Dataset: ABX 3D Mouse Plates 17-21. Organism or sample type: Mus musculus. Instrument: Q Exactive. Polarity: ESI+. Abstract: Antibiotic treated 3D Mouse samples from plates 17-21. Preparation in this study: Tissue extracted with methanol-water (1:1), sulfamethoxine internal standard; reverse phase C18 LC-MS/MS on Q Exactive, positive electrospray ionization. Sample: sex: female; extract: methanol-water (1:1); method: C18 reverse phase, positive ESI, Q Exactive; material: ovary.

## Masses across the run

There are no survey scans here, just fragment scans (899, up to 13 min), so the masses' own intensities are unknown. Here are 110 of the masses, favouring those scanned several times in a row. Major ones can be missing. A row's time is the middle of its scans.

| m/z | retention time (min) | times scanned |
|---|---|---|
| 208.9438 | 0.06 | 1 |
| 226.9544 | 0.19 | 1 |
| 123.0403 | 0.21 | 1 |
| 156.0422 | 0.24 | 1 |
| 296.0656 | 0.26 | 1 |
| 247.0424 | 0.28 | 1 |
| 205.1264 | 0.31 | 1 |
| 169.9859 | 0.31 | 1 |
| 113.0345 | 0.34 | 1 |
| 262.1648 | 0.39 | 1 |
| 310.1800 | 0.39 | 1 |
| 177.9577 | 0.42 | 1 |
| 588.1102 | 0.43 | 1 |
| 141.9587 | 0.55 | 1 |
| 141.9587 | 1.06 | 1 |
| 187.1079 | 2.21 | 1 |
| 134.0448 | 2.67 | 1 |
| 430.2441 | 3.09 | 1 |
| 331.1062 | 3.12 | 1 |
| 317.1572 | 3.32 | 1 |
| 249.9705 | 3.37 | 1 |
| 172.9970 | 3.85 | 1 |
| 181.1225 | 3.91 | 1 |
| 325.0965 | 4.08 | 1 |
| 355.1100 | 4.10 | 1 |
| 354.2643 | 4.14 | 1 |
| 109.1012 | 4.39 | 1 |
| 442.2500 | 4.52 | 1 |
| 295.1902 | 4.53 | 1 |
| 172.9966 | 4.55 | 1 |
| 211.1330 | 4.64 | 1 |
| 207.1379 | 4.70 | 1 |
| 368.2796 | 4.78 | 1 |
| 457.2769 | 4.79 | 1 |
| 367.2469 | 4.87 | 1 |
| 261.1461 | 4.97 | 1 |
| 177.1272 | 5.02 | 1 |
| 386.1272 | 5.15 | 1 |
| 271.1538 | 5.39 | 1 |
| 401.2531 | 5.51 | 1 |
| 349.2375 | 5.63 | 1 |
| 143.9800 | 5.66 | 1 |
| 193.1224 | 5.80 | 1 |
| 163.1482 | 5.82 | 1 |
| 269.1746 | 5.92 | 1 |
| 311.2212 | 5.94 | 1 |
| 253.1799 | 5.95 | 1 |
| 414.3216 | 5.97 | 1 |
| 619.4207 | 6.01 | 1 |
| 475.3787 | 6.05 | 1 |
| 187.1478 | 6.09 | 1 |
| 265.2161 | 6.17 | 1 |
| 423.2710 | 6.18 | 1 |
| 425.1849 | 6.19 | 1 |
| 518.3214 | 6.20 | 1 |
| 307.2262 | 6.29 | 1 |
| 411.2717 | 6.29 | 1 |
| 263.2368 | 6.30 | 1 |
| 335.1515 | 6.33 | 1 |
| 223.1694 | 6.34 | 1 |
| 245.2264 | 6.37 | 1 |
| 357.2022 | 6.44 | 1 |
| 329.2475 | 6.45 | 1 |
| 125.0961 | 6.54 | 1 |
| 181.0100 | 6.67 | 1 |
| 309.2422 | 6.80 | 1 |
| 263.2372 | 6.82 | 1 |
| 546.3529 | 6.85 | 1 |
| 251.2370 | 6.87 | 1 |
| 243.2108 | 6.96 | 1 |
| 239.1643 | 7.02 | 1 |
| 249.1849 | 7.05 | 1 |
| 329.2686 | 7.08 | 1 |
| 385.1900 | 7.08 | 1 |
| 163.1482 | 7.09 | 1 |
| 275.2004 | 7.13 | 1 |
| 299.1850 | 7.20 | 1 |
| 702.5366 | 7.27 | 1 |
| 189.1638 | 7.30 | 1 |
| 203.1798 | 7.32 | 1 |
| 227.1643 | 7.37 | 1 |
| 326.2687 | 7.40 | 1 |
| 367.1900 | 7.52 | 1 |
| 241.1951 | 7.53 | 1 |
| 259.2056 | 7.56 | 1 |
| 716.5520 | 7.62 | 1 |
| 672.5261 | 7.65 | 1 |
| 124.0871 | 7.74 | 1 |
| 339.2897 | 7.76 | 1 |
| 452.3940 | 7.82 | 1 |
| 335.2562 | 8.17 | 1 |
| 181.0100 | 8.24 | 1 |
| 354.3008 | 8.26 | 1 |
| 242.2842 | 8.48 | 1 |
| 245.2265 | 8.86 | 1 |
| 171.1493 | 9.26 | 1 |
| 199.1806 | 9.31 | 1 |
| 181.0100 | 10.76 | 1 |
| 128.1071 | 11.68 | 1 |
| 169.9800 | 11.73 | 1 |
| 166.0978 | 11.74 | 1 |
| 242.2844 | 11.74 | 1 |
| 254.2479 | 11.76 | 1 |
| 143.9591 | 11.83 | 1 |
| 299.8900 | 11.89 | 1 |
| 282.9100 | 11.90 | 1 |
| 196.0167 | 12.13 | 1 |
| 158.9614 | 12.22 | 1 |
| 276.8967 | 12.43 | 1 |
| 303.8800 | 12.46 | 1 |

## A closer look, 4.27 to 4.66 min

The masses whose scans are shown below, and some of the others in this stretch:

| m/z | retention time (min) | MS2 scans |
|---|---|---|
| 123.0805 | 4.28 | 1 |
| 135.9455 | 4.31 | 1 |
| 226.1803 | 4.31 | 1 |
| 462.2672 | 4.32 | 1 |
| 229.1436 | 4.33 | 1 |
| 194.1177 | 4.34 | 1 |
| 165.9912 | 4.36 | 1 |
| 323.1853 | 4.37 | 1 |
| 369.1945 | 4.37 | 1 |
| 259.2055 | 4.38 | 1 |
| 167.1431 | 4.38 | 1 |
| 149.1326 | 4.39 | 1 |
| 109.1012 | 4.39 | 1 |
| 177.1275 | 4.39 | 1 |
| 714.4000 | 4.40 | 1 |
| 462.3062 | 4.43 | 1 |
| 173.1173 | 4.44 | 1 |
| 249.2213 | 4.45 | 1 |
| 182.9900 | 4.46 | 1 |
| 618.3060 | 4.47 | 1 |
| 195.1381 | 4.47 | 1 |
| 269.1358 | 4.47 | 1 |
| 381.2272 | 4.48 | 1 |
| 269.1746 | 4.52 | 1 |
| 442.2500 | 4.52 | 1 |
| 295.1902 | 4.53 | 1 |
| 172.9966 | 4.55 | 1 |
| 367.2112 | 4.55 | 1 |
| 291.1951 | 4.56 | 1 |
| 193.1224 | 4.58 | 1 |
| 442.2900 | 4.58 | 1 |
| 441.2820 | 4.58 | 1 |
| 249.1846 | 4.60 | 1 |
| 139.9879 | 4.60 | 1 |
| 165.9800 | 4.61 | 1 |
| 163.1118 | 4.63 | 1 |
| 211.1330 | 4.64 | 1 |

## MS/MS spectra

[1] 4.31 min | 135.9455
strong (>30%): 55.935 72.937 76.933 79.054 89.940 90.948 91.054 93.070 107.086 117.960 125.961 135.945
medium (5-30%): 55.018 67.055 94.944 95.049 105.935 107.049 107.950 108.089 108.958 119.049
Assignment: Reads as iron adduct ion (FeCH4O4+). Confidence 0.97.

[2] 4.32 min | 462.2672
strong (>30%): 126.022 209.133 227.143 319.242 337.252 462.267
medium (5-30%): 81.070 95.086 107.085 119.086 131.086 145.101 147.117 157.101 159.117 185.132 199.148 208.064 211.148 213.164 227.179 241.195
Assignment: Ion formula probably C26H40NO4S+. Confidence 0.64.
Peaks: 462.267 precursor; 337.252 C24H33O+; 319.242 C24H31+; 241.195 C18H25+; 227.179 C17H23+; 227.143 C16H19O+; 213.164 C16H21+; 211.148 C16H19+; 209.133 C16H17+; 208.064 C7H14NO4S+; 199.148 C15H19+; 185.132 C14H17+; 159.117 C12H15+; 157.101 C12H13+; 147.117 C11H15+; 145.101 C11H13+; 131.086 C10H11+; 126.022 C2H8NO3S+; 119.086 C9H11+; 107.085 C8H11+; 95.086 C7H11+; 81.070 C6H9+

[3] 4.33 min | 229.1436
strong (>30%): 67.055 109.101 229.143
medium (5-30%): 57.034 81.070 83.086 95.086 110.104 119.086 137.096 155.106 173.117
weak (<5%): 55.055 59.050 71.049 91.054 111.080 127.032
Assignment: Ion C12H21O4+, likely [M+H]+ of C12H20O4; structure open. Confidence 0.96.
Peaks: 229.143 precursor; 173.117 C9H17O3+ (loss of C3H4O); 155.106 C9H15O2+ (loss of C3H6O2); 137.096 C9H13O+ (loss of C3H8O3); 119.086 C9H11+; 109.101 C8H13+; 95.086 C7H11+; 83.086 C6H11+; 81.070 C6H9+; 67.055 C5H7+; 57.034 C3H5O+

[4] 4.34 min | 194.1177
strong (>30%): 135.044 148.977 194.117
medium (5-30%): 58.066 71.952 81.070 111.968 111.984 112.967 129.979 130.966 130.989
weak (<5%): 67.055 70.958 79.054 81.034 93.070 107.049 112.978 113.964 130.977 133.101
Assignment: Tentatively (4-carboxyphenyl)methyl-trimethylazanium, C[N+](C)(C)Cc1ccc(C(=O)O)cc1 (C11H16NO2, [M]+).

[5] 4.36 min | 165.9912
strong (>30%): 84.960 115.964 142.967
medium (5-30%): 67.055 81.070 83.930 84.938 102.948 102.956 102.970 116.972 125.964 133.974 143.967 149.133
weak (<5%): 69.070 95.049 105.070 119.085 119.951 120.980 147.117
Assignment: Reads as inorganic or metal-containing ion. Confidence 0.80.

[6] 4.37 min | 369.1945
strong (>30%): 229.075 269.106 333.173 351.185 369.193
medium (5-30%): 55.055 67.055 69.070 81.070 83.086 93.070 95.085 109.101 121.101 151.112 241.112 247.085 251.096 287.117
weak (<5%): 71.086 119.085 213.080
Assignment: Losses from the precursor: H2O to 351.185, 2 H2O to 333.173. Fragments with one fitting formula: 151.112 C10H15O+, 121.101 C9H13+, 119.085 C9H11+, 109.101 C8H13+, 95.085 C7H11+, 93.070 C7H9+, 83.086 C6H11+, 81.070 C6H9+, 71.086 C5H11+, 69.070 C5H9+, 67.055 C5H7+, 55.055 C4H7+. Tentative formulas, best first: C17H29N4O3S+, score 0.43; C16H35O5P2+, score 0.20.

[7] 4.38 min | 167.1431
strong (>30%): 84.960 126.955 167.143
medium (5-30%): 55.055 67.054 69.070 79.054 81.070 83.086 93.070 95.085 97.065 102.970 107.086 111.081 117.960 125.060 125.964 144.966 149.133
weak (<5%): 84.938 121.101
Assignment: Composition C11H19O+; not identified further. Some main peaks are unassigned, so the spectrum may be mixed.

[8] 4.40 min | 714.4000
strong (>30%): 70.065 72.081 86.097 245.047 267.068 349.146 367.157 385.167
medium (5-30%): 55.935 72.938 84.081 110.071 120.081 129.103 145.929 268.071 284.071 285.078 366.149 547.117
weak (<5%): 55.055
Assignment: Fragments with one fitting formula: 129.103 C6H13N2O+, 120.081 C8H10N+, 110.071 C5H8N3+, 86.097 C5H12N+, 84.081 C5H10N+, 72.081 C4H10N+, 70.065 C4H8N+. Possible markers: 110.071 (histidine immonium), 86.097 (leucine or isoleucine immonium), 84.081 (lysine or pipecolate immonium).

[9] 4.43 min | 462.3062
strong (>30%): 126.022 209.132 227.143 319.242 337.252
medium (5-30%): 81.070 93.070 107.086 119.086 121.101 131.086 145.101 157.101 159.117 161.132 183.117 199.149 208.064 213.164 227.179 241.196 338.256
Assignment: Fragments with one fitting formula: 161.132 C12H17+, 159.117 C12H15+, 157.101 C12H13+, 145.101 C11H13+, 131.086 C10H11+, 121.101 C9H13+, 119.086 C9H11+, 107.086 C8H11+, 93.070 C7H9+, 81.070 C6H9+.

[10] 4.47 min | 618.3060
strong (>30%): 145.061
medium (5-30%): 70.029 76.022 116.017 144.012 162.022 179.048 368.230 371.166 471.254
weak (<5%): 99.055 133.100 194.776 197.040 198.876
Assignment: Fragments with one fitting formula: 145.061 C5H9N2O3+, 70.029 C3H4NO+.

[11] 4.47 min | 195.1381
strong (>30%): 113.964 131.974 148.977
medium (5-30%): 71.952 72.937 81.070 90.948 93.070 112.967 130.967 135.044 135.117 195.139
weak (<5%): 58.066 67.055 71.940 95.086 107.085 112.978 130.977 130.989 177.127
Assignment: Ion C12H19O2+, likely [M+H]+ of C12H18O2; structure open. Some main peaks are unassigned, so the spectrum may be mixed.

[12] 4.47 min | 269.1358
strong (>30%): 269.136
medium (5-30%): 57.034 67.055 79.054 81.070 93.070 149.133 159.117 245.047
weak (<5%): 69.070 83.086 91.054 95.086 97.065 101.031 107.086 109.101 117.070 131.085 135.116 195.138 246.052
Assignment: Fragments with one fitting formula: 159.117 C12H15+, 131.085 C10H11+, 117.070 C9H9+, 109.101 C8H13+, 107.086 C8H11+, 97.065 C6H9O+, 95.086 C7H11+, 93.070 C7H9+, 91.054 C7H7+, 83.086 C6H11+, 81.070 C6H9+, 79.054 C6H7+, 69.070 C5H9+, 67.055 C5H7+.

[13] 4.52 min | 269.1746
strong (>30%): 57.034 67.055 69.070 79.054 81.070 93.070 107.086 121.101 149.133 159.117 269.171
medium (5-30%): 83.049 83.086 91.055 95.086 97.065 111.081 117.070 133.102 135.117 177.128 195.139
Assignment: Composition C15H25O4+; not identified further. Confidence 1.00.
Peaks: 195.139 C12H19O2+ (loss of C3H6O2); 177.128 C12H17O+ (loss of C3H8O3); 159.117 C12H15+; 149.133 C11H17+; 135.117 C10H15+; 133.102 C10H13+; 121.101 C9H13+; 117.070 C9H9+; 111.081 C7H11O+; 107.086 C8H11+; 97.065 C6H9O+; 95.086 C7H11+; 93.070 C7H9+; 91.055 C7H7+; 83.086 C6H11+; 83.049 C5H7O+; 81.070 C6H9+; 79.054 C6H7+; 69.070 C5H9+; 67.055 C5H7+; 57.034 C3H5O+

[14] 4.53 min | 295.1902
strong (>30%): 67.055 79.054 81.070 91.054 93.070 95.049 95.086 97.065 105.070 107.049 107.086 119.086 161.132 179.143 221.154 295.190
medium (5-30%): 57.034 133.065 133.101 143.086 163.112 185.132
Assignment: Composition C17H27O4+; not identified further. Confidence 0.98.
Peaks: 295.190 precursor; 221.154 C14H21O2+ (loss of C3H6O2); 185.132 C14H17+; 179.143 C12H19O+; 163.112 C11H15O+; 161.132 C12H17+; 143.086 C11H11+; 133.101 C10H13+; 133.065 C9H9O+; 119.086 C9H11+; 107.086 C8H11+; 107.049 C7H7O+; 105.070 C8H9+; 97.065 C6H9O+; 95.086 C7H11+; 95.049 C6H7O+; 93.070 C7H9+; 91.054 C7H7+; 81.070 C6H9+; 79.054 C6H7+; 67.055 C5H7+; 57.034 C3H5O+

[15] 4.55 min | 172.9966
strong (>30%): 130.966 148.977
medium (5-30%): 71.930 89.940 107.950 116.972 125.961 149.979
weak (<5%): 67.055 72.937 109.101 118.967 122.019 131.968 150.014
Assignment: Reads as inorganic or metal-containing ion. Confidence 0.80.

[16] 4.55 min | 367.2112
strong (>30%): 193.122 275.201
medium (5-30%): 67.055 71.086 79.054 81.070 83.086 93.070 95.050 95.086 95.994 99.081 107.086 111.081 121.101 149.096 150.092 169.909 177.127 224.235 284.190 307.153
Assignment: Ion C20H31O6+, likely [M+H]+ of C20H30O6; structure open. Confidence 0.84.
Peaks: 275.201 C18H27O2+ (loss of C2H4O4); 193.122 C12H17O2+; 177.127 C12H17O+; 149.096 C10H13O+; 121.101 C9H13+; 111.081 C7H11O+; 107.086 C8H11+; 99.081 C6H11O+; 95.086 C7H11+; 95.050 C6H7O+; 93.070 C7H9+; 83.086 C6H11+; 81.070 C6H9+; 79.054 C6H7+; 71.086 C5H11+; 67.055 C5H7+

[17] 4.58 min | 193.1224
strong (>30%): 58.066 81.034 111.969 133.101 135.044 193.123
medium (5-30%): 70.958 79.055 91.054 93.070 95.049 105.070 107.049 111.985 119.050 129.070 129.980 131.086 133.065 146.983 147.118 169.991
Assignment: Composition C12H17O2+; not identified further. Confidence 0.98.
Chance of each structure for C12H18O3 [M+H-H2O]+: 2-furan-octanoic acid, O=C(O)CCCCCCCc1ccco1: 46%; Jasmonic acid, CCC=CCC1C(=O)CCC1CC(=O)O: 5%; none of these: 49%
Peaks: 193.123 precursor; 147.118 C11H15+ (loss of CH2O2); 135.044 C8H7O2+ (loss of C4H10); 133.101 C10H13+ (loss of C2H4O2); 133.065 C9H9O+ (loss of C3H8O); 131.086 C10H11+ (loss of C2H6O2); 129.070 C10H9+; 119.050 C8H7O+ (loss of C4H10O); 107.049 C7H7O+ (loss of C5H10O); 105.070 C8H9+ (loss of C4H8O2); 95.049 C6H7O+ (loss of C6H10O); 93.070 C7H9+; 91.054 C7H7+; 81.034 C5H5O+; 79.055 C6H7+

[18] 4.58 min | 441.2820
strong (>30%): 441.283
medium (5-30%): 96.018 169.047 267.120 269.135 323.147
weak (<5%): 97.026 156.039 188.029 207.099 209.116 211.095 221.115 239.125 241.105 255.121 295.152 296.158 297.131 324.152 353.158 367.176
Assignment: Tentative formulas, best first: C22H42NaO7+, score 0.10.

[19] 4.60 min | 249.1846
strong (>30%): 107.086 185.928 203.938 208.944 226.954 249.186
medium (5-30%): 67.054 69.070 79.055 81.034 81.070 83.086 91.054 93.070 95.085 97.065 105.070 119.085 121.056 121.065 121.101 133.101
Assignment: Ion formula probably C16H25O2+. Some main peaks are unassigned, so the spectrum may be mixed.

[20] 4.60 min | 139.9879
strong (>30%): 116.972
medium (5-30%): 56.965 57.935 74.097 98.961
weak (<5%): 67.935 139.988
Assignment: Reads as inorganic or metal-containing ion. Confidence 0.80.

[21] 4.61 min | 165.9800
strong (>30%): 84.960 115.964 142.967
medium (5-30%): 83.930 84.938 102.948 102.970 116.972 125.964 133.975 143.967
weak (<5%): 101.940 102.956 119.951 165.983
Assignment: Reads as inorganic or metal-containing ion. Confidence 0.80.

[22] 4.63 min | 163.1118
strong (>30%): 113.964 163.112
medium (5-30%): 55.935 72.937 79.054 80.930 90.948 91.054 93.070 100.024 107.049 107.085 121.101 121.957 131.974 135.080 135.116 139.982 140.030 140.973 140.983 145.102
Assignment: Composition C11H15O+; not identified further.

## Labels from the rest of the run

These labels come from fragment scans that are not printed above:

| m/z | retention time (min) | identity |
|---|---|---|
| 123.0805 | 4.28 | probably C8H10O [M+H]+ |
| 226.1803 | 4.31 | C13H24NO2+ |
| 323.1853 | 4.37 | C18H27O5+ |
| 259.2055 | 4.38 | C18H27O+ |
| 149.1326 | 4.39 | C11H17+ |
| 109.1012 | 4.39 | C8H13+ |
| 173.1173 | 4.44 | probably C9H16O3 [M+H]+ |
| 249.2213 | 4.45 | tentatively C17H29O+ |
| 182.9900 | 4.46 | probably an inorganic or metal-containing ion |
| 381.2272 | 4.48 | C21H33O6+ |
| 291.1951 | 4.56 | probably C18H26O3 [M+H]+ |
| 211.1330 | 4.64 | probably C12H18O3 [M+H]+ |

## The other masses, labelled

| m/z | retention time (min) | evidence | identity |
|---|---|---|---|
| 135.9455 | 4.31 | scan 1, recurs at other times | probably an iron adduct ion (perhaps background, or a peak's tail) |
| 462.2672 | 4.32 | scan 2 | tentatively C26H40NO4S+ |
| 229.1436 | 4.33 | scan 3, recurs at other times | probably C12H20O4 [M+H]+ (perhaps background, or a peak's tail) |
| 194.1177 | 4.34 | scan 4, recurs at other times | tentatively (4-carboxyphenyl)methyl-trimethylazanium, C11H16NO2 [M]+, usually a lab contaminant (perhaps background, or a peak's tail) |
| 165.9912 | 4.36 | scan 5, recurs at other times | probably an inorganic or metal-containing ion (perhaps background, or a peak's tail) |
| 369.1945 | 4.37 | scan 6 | no label |
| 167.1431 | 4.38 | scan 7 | probably C11H19O+ (the spectrum may be mixed) |
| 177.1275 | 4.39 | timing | probably [M+H-H2O]+ of the molecule that gives 195.1381 (C12H18O2) |
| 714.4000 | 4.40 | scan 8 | no label |
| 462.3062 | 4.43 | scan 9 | no label |
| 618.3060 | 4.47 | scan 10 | no label |
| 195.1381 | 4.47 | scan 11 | probably C12H18O2 [M+H]+ (the spectrum may be mixed) |
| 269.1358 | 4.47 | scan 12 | no label |
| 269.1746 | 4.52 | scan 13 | C15H25O4+ |
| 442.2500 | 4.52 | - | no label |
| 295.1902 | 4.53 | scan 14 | C17H27O4+ |
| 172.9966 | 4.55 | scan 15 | probably an inorganic or metal-containing ion |
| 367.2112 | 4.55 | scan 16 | probably C20H30O6 [M+H]+ |
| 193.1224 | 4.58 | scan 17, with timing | probably [M+H-H2O]+ of the molecule that gives 211.1330 (C12H18O3) |
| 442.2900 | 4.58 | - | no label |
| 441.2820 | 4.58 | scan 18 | no label |
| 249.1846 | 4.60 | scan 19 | tentatively C16H25O2+ (the spectrum may be mixed) |
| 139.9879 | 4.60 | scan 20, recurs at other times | probably an inorganic or metal-containing ion (perhaps background, or a peak's tail) |
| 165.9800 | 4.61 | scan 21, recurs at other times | probably an inorganic or metal-containing ion (perhaps background, or a peak's tail) |
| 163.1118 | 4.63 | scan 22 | probably C11H15O+ |

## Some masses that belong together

- At 4.47 min, 2 masses probably come from one molecule, C12H18O2: 195.1381 [M+H]+ and 177.1275 [M+H-H2O]+.
- At 4.64 min, 2 masses probably come from one molecule, C12H18O3: 211.1330 [M+H]+ and 193.1224 [M+H-H2O]+.